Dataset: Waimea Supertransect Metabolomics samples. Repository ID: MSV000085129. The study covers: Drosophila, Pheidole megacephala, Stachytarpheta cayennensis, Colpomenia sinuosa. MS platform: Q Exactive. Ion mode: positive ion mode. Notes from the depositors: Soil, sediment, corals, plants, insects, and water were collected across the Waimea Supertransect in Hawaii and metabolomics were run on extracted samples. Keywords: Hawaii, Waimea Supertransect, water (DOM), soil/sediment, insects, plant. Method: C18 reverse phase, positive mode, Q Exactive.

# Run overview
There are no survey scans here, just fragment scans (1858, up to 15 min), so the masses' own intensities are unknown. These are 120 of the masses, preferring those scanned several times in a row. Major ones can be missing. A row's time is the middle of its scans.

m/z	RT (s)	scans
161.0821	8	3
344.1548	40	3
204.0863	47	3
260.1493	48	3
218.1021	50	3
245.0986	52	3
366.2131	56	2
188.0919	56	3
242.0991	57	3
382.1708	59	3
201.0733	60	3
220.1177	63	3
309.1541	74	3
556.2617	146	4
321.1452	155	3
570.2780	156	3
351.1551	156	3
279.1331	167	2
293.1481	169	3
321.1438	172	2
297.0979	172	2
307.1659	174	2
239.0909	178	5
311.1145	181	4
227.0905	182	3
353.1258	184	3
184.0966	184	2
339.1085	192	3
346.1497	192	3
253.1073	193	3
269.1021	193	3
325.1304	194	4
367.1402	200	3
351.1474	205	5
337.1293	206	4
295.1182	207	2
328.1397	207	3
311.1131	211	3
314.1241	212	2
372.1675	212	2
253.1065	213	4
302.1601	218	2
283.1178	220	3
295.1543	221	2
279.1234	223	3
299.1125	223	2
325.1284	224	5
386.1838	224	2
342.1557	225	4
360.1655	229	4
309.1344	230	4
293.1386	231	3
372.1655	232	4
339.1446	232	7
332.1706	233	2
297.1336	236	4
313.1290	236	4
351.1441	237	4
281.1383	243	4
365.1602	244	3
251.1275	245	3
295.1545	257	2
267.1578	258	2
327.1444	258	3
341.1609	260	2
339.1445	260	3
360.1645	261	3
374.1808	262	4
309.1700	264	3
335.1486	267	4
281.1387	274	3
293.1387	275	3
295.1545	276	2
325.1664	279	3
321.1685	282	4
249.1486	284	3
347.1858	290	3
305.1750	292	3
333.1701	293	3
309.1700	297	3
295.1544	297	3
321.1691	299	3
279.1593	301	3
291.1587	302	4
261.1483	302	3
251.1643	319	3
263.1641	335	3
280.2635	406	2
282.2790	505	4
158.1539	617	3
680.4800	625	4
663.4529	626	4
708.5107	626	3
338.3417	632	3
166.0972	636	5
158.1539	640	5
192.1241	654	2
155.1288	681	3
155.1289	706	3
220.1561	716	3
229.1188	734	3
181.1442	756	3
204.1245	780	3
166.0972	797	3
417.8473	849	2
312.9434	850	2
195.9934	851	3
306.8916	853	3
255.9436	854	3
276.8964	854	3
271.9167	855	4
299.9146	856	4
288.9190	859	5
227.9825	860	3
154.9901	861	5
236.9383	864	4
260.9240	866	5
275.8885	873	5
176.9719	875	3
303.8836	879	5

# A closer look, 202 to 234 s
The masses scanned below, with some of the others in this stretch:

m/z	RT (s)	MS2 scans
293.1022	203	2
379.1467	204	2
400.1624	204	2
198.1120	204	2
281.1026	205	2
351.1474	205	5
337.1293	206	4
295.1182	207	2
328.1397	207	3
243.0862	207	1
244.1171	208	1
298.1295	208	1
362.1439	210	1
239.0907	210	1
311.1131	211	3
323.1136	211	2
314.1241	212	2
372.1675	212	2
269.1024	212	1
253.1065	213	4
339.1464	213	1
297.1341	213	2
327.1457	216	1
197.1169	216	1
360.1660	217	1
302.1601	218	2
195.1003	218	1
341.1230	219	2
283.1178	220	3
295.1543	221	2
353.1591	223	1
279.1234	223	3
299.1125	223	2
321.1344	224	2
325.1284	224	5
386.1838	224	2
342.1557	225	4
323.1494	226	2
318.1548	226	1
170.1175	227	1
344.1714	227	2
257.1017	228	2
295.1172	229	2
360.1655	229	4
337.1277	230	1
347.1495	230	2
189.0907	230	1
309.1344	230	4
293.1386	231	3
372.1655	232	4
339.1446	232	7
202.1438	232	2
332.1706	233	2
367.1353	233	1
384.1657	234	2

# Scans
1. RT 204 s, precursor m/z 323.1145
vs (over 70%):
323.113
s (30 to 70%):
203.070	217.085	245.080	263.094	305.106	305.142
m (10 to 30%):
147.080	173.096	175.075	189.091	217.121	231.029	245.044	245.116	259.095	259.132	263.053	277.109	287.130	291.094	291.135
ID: Tentative composition C16H19O7+. A better scan would help confirm this.

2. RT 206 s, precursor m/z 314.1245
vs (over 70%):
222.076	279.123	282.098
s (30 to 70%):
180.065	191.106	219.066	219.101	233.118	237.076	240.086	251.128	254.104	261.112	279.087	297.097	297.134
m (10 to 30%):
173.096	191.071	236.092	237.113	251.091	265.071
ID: Losses from the precursor: H2O + NH3 to 279.087, C2H4O2 to 254.104.

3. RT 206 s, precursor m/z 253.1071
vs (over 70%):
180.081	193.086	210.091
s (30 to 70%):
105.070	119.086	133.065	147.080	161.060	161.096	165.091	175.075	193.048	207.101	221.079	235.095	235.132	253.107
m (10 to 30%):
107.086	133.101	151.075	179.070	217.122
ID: Ion formula C13H17O5+; adduct and structure open. Estimated probability 0.98.
Peak formulas, by exact mass:
  253.107 = C13H17O5+ (precursor)
  207.101 = C12H15O3+ (loss of CH2O2)
  193.086 = C11H13O3+ (loss of C2H4O2)
  179.070 = C10H11O3+ (loss of C3H6O2)
  175.075 = C11H11O2+ (loss of C2H6O3)
  165.091 = C10H13O2+ (loss of C3H4O3)
  161.096 = C11H13O+ (loss of C2H4O4)
  161.060 = C10H9O2+ (loss of C3H8O3)
  151.075 = C9H11O2+
  147.080 = C10H11O+
  133.101 = C10H13+
  133.065 = C9H9O+
  119.086 = C9H11+
  107.086 = C8H11+
  105.070 = C8H9+
Candidates for C13H16O5 [M+H]+, with the chance of each:
  5-(4-methoxy-6-oxopyran-2-yl)-3-methylhex-4-enoic acid, COc1cc(C(C)=CC(C)CC(=O)O)oc(=O)c1, p=0.14
  not listed, p=0.86

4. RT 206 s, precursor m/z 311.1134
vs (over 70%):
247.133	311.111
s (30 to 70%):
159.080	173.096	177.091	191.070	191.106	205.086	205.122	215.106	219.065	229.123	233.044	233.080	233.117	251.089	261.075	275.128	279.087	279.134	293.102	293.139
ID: Losses from the precursor: CH4O to 279.087.

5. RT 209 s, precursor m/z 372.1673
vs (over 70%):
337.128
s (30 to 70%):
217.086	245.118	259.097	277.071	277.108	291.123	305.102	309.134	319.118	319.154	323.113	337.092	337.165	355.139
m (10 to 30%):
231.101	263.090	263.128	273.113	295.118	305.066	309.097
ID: Likely formula C17H22O8 ([M+NH4]+, ion C17H26NO8+). Estimated probability 0.95.
Peak formulas, by exact mass:
  355.139 = C17H23O8+ (loss of NH3)
  337.128 = C17H21O7+ (loss of H2O + NH3)
  323.113 = C16H19O7+
  319.118 = C17H19O6+ (loss of 2 H2O + NH3)
  309.134 = C16H21O6+ (loss of CH5NO2)
  309.097 = C15H17O7+
  305.102 = C16H17O6+
  295.118 = C15H19O6+ (loss of C2H7NO2)
  291.123 = C16H19O5+
  277.108 = C15H17O5+
  277.071 = C14H13O6+
  273.113 = C16H17O4+
  263.128 = C15H19O4+
  259.097 = C15H15O4+
  245.118 = C15H17O3+
  231.101 = C14H15O3+

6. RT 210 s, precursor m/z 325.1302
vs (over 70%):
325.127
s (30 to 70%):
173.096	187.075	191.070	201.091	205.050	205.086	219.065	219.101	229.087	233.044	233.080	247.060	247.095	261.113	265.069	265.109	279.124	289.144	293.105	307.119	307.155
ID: Likely formula C16H20O7 ([M+H]+, ion C16H21O7+). Estimated probability 0.83.
Peak formulas, by exact mass:
  325.127 = C16H21O7+ (precursor)
  307.119 = C16H19O6+ (loss of H2O)
  279.124 = C15H19O5+ (loss of CH2O2)
  265.109 = C14H17O5+ (loss of C2H4O2)
  261.113 = C15H17O4+ (loss of CH2O2 + H2O)
  247.060 = C13H11O5+
  229.087 = C14H13O3+
  219.101 = C13H15O3+
  219.065 = C12H11O4+
  205.086 = C12H13O3+
  205.050 = C11H9O4+
  201.091 = C13H13O2+
  191.070 = C11H11O3+
  173.096 = C12H13O+

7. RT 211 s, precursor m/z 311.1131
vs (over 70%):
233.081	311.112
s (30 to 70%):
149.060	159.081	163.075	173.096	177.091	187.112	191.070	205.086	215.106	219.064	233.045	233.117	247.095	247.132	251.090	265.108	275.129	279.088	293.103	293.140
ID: Tentative composition C15H19O7+. Another ion of the same compound would help confirm this. Estimated probability 0.69.
Peak formulas, by exact mass:
  311.112 = C15H19O7+ (precursor)
  293.103 = C15H17O6+ (loss of H2O)
  279.088 = C14H15O6+ (loss of CH4O)
  265.108 = C14H17O5+ (loss of CH2O2)
  233.117 = C14H17O3+ (loss of CH2O4)
  233.081 = C13H13O4+ (loss of C2H6O3)
  233.045 = C12H9O5+
  215.106 = C14H15O2+ (loss of CH4O5)
  205.086 = C12H13O3+
  191.070 = C11H11O3+
  187.112 = C13H15O+
  177.091 = C11H13O2+
  173.096 = C12H13O+
  163.075 = C10H11O2+
  159.081 = C11H11O+
  149.060 = C9H9O2+

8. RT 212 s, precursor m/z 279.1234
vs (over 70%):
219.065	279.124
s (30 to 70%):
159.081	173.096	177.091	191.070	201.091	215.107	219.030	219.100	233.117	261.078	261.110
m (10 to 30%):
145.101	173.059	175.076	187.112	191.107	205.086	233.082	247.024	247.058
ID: Ion formula C15H19O5+; adduct and structure open. Estimated probability 1.00.
Peak formulas, by exact mass:
  279.124 = C15H19O5+ (precursor)
  233.117 = C14H17O3+ (loss of CH2O2)
  233.082 = C13H13O4+ (loss of C2H6O)
  219.065 = C12H11O4+ (loss of C3H8O)
  215.107 = C14H15O2+ (loss of CH2O2 + H2O)
  205.086 = C12H13O3+ (loss of C3H6O2)
  201.091 = C13H13O2+ (loss of C2H6O3)
  191.107 = C12H15O2+ (loss of C3H4O3)
  191.070 = C11H11O3+ (loss of C4H8O2)
  187.112 = C13H15O+ (loss of C2H4O4)
  177.091 = C11H13O2+
  175.076 = C11H11O2+
  173.096 = C12H13O+
  173.059 = C11H9O2+
  159.081 = C11H11O+
  145.101 = C11H13+

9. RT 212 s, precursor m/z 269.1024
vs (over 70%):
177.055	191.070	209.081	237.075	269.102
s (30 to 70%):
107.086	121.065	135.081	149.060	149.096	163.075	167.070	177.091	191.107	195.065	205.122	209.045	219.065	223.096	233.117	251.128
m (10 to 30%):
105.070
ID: Ion formula C13H17O6+; adduct and structure open. Estimated probability 1.00.
Peak formulas, by exact mass:
  269.102 = C13H17O6+ (precursor)
  237.075 = C12H13O5+ (loss of CH4O)
  223.096 = C12H15O4+ (loss of CH2O2)
  219.065 = C12H11O4+
  209.081 = C11H13O4+ (loss of C2H4O2)
  209.045 = C10H9O5+ (loss of C3H8O)
  195.065 = C10H11O4+ (loss of C3H6O2)
  191.107 = C12H15O2+ (loss of CH2O4)
  191.070 = C11H11O3+ (loss of C2H6O3)
  177.091 = C11H13O2+ (loss of C2H4O4)
  177.055 = C10H9O3+ (loss of C3H8O3)
  167.070 = C9H11O3+
  163.075 = C10H11O2+
  149.096 = C10H13O+
  149.060 = C9H9O2+
  135.081 = C9H11O+
  121.065 = C8H9O+
  107.086 = C8H11+
  105.070 = C8H9+

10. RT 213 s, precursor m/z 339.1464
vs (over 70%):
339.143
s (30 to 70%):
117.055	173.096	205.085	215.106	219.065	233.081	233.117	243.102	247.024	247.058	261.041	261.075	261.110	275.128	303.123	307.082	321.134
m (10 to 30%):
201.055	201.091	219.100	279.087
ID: Reads as metal adduct ion. Estimated probability 0.52.

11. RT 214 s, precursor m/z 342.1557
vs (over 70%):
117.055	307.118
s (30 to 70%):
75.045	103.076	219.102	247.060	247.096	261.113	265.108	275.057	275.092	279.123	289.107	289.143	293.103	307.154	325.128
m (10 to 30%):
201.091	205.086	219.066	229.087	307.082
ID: Appears at about the same time as scan 6, and together they fit one molecule, C16H20O7, as [M+H]+ there and [M+NH4]+ here. That would make the ion C16H24NO7+.
Peak formulas, by exact mass:
  325.128 = C16H21O7+ (loss of NH3)
  307.118 = C16H19O6+ (loss of H2O + NH3)
  293.103 = C15H17O6+
  289.107 = C16H17O5+ (loss of 2 H2O + NH3)
  279.123 = C15H19O5+ (loss of CH5NO2)
  275.092 = C15H15O5+
  265.108 = C14H17O5+ (loss of C2H7NO2)
  261.113 = C15H17O4+
  247.096 = C14H15O4+
  247.060 = C13H11O5+
  229.087 = C14H13O3+
  219.102 = C13H15O3+
  205.086 = C12H13O3+
  201.091 = C13H13O2+
  117.055 = C5H9O3+
  103.076 = C5H11O2+
  75.045 = C3H7O2+

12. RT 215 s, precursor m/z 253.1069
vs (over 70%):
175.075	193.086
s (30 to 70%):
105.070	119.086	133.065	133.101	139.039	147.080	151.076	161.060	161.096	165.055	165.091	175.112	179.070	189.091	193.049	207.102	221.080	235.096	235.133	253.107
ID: Ion formula C13H17O5+; adduct and structure open. Estimated probability 1.00.
Peak formulas, by exact mass:
  253.107 = C13H17O5+ (precursor)
  235.096 = C13H15O4+ (loss of H2O)
  221.080 = C12H13O4+ (loss of CH4O)
  207.102 = C12H15O3+ (loss of CH2O2)
  193.086 = C11H13O3+ (loss of C2H4O2)
  193.049 = C10H9O4+ (loss of C3H8O)
  189.091 = C12H13O2+ (loss of CH2O2 + H2O)
  179.070 = C10H11O3+ (loss of C3H6O2)
  175.112 = C12H15O+ (loss of CH2O4)
  175.075 = C11H11O2+ (loss of C2H6O3)
  165.091 = C10H13O2+ (loss of C3H4O3)
  165.055 = C9H9O3+ (loss of C4H8O2)
  161.096 = C11H13O+ (loss of C2H4O4)
  161.060 = C10H9O2+ (loss of C3H8O3)
  151.076 = C9H11O2+
  147.080 = C10H11O+
  139.039 = C7H7O3+
  133.101 = C10H13+
  133.065 = C9H9O+
  119.086 = C9H11+
  105.070 = C8H9+

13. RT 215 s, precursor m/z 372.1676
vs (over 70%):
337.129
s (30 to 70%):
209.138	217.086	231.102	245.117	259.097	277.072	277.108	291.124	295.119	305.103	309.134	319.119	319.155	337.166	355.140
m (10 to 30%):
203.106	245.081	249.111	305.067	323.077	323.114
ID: Likely formula C17H22O8 ([M+NH4]+, ion C17H26NO8+). Estimated probability 0.94.
Peak formulas, by exact mass:
  355.140 = C17H23O8+ (loss of NH3)
  337.129 = C17H21O7+ (loss of H2O + NH3)
  323.114 = C16H19O7+
  319.119 = C17H19O6+ (loss of 2 H2O + NH3)
  309.134 = C16H21O6+ (loss of CH5NO2)
  305.103 = C16H17O6+
  295.119 = C15H19O6+ (loss of C2H7NO2)
  291.124 = C16H19O5+
  277.108 = C15H17O5+
  277.072 = C14H13O6+
  259.097 = C15H15O4+
  245.117 = C15H17O3+
  245.081 = C14H13O4+
  231.102 = C14H15O3+
  209.138 = C9H21O5+
  203.106 = C13H15O2+

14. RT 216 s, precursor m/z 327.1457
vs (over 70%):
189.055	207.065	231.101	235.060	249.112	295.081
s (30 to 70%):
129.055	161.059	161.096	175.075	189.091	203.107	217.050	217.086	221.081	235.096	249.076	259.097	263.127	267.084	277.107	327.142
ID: Likely calcium adduct ion: CaC13H28O5Na+. Estimated probability 0.71.

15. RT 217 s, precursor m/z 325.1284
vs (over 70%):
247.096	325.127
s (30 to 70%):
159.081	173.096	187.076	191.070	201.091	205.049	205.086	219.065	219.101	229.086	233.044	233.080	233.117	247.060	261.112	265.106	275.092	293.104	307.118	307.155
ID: Reads as metal adduct ion. Estimated probability 0.54.

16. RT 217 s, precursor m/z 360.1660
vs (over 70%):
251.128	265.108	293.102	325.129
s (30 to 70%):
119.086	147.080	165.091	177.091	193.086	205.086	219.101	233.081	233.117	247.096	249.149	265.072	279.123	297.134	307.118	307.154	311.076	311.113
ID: Likely formula C16H22O8 ([M+NH4]+, ion C16H26NO8+). Estimated probability 0.95.
Peak formulas, by exact mass:
  325.129 = C16H21O7+ (loss of H2O + NH3)
  311.113 = C15H19O7+
  307.118 = C16H19O6+ (loss of 2 H2O + NH3)
  297.134 = C15H21O6+ (loss of CH5NO2)
  293.102 = C15H17O6+
  279.123 = C15H19O5+
  265.108 = C14H17O5+
  265.072 = C13H13O6+
  251.128 = C14H19O4+
  249.149 = C15H21O3+
  247.096 = C14H15O4+
  233.117 = C14H17O3+
  233.081 = C13H13O4+
  219.101 = C13H15O3+
  193.086 = C11H13O3+
  177.091 = C11H13O2+
  165.091 = C10H13O2+
  147.080 = C10H11O+
  119.086 = C9H11+

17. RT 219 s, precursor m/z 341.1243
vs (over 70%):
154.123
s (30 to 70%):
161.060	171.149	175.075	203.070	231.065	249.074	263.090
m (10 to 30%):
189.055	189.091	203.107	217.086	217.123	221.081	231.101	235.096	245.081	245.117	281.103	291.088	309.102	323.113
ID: Likely formula C16H20O8 ([M+H]+, ion C16H21O8+). Estimated probability 0.78.
Peak formulas, by exact mass:
  323.113 = C16H19O7+ (loss of H2O)
  291.088 = C15H15O6+
  281.103 = C14H17O6+ (loss of C2H4O2)
  245.117 = C15H17O3+ (loss of CH4O5)
  245.081 = C14H13O4+
  235.096 = C13H15O4+
  231.101 = C14H15O3+
  231.065 = C13H11O4+
  221.081 = C12H13O4+
  217.123 = C14H17O2+
  217.086 = C13H13O3+
  203.107 = C13H15O2+
  203.070 = C12H11O3+
  189.091 = C12H13O2+
  189.055 = C11H9O3+
  175.075 = C11H11O2+
  161.060 = C10H9O2+

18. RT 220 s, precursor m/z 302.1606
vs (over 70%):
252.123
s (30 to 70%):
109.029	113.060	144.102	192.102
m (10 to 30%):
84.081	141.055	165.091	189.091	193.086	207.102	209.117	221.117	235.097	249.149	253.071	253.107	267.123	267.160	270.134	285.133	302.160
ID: Tentative composition C14H24NO6+. A better scan would help confirm this. Estimated probability 0.64.
Peak formulas, by exact mass:
  302.160 = C14H24NO6+ (precursor)
  285.133 = C14H21O6+ (loss of NH3)
  270.134 = C13H20NO5+ (loss of CH4O)
  267.123 = C14H19O5+ (loss of H2O + NH3)
  253.107 = C13H17O5+
  252.123 = C13H18NO4+
  235.097 = C13H15O4+
  221.117 = C13H17O3+
  209.117 = C12H17O3+ (loss of C2H7NO3)
  207.102 = C12H15O3+
  193.086 = C11H13O3+
  192.102 = C11H14NO2+
  189.091 = C12H13O2+
  165.091 = C10H13O2+
  141.055 = C7H9O3+
  113.060 = C6H9O2+
  109.029 = C6H5O2+

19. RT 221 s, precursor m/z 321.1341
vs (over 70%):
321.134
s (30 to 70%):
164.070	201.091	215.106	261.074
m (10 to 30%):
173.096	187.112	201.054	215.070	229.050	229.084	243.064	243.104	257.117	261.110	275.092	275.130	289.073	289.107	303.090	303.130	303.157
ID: Tentative composition C17H21O6+. Estimated probability 0.71.
Peak formulas, by exact mass:
  321.134 = C17H21O6+ (precursor)
  289.107 = C16H17O5+ (loss of CH4O)
  275.130 = C16H19O4+ (loss of CH2O2)
  275.092 = C15H15O5+ (loss of C2H6O)
  257.117 = C16H17O3+ (loss of CH2O2 + H2O)
  243.104 = C15H15O3+ (loss of C2H6O3)
  215.070 = C13H11O3+
  201.091 = C13H13O2+
  201.054 = C12H9O3+
  187.112 = C13H15O+
  173.096 = C12H13O+
Candidates for C17H20O6 [M+H]+, with the chance of each:
  CCC1OC(=O)C2=C1CC1OC(=O)C3(C)C(O)C4OC4C2(C)C13, p=0.10
  CC1(C)CC2(O)C(=O)OC3OC45CCCC46C(CC1C326)OC5=O, p=0.04
  not listed, p=0.86

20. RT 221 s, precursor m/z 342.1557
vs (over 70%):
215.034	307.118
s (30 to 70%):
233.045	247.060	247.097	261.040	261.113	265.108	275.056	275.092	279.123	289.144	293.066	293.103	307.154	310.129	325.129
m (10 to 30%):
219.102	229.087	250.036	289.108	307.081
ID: Comes out with scan 6, and the two masses fit one molecule, C16H20O7, as [M+H]+ there and [M+NH4]+ here. The ion is then C16H24NO7+.
Peak formulas, by exact mass:
  325.129 = C16H21O7+ (loss of NH3)
  310.129 = C15H20NO6+ (loss of CH4O)
  307.118 = C16H19O6+ (loss of H2O + NH3)
  293.103 = C15H17O6+
  289.108 = C16H17O5+ (loss of 2 H2O + NH3)
  279.123 = C15H19O5+ (loss of CH5NO2)
  275.092 = C15H15O5+
  265.108 = C14H17O5+ (loss of C2H7NO2)
  261.113 = C15H17O4+
  247.097 = C14H15O4+
  247.060 = C13H11O5+
  229.087 = C14H13O3+
  219.102 = C13H15O3+

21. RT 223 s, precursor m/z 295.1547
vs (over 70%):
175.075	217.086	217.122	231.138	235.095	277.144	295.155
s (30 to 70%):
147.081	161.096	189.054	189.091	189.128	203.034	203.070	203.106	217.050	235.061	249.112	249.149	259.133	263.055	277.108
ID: Likely formula C16H22O5 ([M+H]+, ion C16H23O5+). Estimated probability 0.83.
Peak formulas, by exact mass:
  295.155 = C16H23O5+ (precursor)
  277.144 = C16H21O4+ (loss of H2O)
  259.133 = C16H19O3+ (loss of 2 H2O)
  249.149 = C15H21O3+ (loss of CH2O2)
  249.112 = C14H17O4+ (loss of C2H6O)
  231.138 = C15H19O2+ (loss of CH2O2 + H2O)
  217.122 = C14H17O2+ (loss of C2H6O3)
  217.086 = C13H13O3+
  203.106 = C13H15O2+ (loss of C3H8O3)
  189.128 = C13H17O+
  189.091 = C12H13O2+
  175.075 = C11H11O2+
  161.096 = C11H13O+
  147.081 = C10H11O+

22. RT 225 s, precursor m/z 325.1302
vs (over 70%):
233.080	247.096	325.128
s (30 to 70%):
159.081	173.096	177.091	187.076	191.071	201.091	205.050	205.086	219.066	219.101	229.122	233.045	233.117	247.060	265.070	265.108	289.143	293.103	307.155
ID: Tentative composition C16H21O7+. A better scan would help confirm this. Estimated probability 0.73.
Peak formulas, by exact mass:
  325.128 = C16H21O7+ (precursor)
  293.103 = C15H17O6+ (loss of CH4O)
  265.108 = C14H17O5+ (loss of C2H4O2)
  247.096 = C14H15O4+ (loss of C2H6O3)
  247.060 = C13H11O5+
  233.117 = C14H17O3+ (loss of C2H4O4)
  233.080 = C13H13O4+ (loss of C3H8O3)
  229.122 = C15H17O2+ (loss of CH4O5)
  219.101 = C13H15O3+
  219.066 = C12H11O4+
  205.086 = C12H13O3+
  205.050 = C11H9O4+
  201.091 = C13H13O2+
  191.071 = C11H11O3+
  187.076 = C12H11O2+
  177.091 = C11H13O2+
  173.096 = C12H13O+
  159.081 = C11H11O+

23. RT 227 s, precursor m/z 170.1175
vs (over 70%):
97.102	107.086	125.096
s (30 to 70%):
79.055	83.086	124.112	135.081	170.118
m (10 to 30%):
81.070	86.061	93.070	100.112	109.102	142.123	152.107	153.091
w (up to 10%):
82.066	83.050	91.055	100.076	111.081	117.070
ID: Ion formula C9H16NO2+; adduct and structure open. Possibly formed in the source. Estimated probability 1.00.
Peak formulas, by exact mass:
  170.118 = C9H16NO2+ (precursor)
  153.091 = C9H13O2+ (loss of NH3)
  152.107 = C9H14NO+ (loss of H2O)
  142.123 = C8H16NO+ (loss of CO)
  135.081 = C9H11O+ (loss of H2O + NH3)
  125.096 = C8H13O+ (loss of CH3NO)
  124.112 = C8H14N+ (loss of CH2O2)
  117.070 = C9H9+ (loss of 2 H2O + NH3)
  111.081 = C7H11O+ (loss of C2H5NO)
  109.102 = C8H13+ (loss of CH3NO2)
  107.086 = C8H11+ (loss of CH5NO2)
  100.112 = C6H14N+ (loss of C3H2O2)
  100.076 = C5H10NO+ (loss of C4H6O)
  97.102 = C7H13+ (loss of C2H3NO2)
  93.070 = C7H9+ (loss of C2H7NO2)
  91.055 = C7H7+
  86.061 = C4H8NO+ (loss of C5H8O)
  83.086 = C6H11+ (loss of C3H5NO2)
  81.070 = C6H9+ (loss of C3H7NO2)
  79.055 = C6H7+ (loss of C3H9NO2)

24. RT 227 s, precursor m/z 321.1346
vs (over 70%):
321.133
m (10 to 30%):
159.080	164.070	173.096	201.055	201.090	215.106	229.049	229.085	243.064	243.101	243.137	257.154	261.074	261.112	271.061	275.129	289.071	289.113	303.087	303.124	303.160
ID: Ion formula C17H21O6+; adduct and structure open. A better scan would help confirm this.

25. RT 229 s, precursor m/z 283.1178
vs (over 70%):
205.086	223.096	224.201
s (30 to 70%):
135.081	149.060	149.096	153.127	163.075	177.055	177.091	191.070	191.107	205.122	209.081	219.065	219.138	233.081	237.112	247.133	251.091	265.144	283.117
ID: Likely formula C14H18O6 ([M+H]+, ion C14H19O6+). Estimated probability 0.85.
Peak formulas, by exact mass:
  283.117 = C14H19O6+ (precursor)
  237.112 = C13H17O4+ (loss of CH2O2)
  233.081 = C13H13O4+
  223.096 = C12H15O4+ (loss of C2H4O2)
  219.065 = C12H11O4+
  209.081 = C11H13O4+ (loss of C3H6O2)
  205.122 = C13H17O2+ (loss of CH2O4)
  205.086 = C12H13O3+ (loss of C2H6O3)
  191.107 = C12H15O2+ (loss of C2H4O4)
  191.070 = C11H11O3+ (loss of C3H8O3)
  177.091 = C11H13O2+
  177.055 = C10H9O3+
  163.075 = C10H11O2+
  153.127 = C10H17O+
  149.096 = C10H13O+
  149.060 = C9H9O2+
  135.081 = C9H11O+

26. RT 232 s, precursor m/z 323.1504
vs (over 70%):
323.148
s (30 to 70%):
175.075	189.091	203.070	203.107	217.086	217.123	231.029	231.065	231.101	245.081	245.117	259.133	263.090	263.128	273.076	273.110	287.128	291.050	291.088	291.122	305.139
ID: Reads as metal adduct ion. Estimated probability 0.58.

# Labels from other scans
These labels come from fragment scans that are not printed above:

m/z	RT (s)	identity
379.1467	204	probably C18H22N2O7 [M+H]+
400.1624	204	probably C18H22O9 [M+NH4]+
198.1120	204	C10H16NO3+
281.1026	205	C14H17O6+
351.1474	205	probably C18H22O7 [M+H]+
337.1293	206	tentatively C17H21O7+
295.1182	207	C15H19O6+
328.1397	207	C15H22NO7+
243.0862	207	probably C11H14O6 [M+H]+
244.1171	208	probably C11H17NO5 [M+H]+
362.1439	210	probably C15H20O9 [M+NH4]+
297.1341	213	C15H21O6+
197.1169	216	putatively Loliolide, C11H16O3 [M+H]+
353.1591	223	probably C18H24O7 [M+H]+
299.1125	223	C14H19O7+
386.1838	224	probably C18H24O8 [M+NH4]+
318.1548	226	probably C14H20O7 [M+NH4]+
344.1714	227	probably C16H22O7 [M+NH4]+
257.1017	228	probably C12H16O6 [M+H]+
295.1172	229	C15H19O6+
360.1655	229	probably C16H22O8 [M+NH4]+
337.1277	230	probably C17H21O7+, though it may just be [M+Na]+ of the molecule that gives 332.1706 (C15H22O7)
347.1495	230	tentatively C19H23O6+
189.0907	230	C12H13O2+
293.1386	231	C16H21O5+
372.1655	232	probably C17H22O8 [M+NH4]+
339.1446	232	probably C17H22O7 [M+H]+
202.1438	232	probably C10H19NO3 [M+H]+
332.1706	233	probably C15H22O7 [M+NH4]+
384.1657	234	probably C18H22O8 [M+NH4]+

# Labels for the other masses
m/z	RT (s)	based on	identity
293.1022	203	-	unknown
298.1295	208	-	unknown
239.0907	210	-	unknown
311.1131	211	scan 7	tentatively C15H19O7+
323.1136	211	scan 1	tentatively C16H19O7+
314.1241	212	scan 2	unknown
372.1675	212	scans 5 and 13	probably C17H22O8 [M+NH4]+
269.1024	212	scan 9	C13H17O6+
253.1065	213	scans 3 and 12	C13H17O5+
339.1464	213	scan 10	probably a metal adduct ion
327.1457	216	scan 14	probably a calcium adduct ion
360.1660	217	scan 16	probably C16H22O8 [M+NH4]+
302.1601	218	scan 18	tentatively C14H24NO6+
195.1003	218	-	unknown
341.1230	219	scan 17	probably C16H20O8 [M+H]+
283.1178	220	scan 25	probably C14H18O6 [M+H]+
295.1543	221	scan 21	probably C16H22O5 [M+H]+
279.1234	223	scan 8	C15H19O5+
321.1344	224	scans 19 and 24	tentatively C17H21O6+
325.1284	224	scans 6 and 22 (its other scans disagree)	probably C16H20O7 [M+H]+
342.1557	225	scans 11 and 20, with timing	probably [M+NH4]+ of the molecule that gives 325.1284 (C16H20O7)
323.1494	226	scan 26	probably a metal adduct ion
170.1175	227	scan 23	C9H16NO2+
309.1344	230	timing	probably [M+H-H2O]+ of the molecule that gives 344.1714 (C16H22O7)
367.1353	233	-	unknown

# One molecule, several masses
- At 224 s, 2 masses probably come from one molecule, C16H20O7: 325.1284 [M+H]+ and 342.1557 [M+NH4]+.
- At 227 s, 2 masses probably come from one molecule, C16H22O7: 344.1714 [M+NH4]+ and 309.1344 [M+H-H2O]+.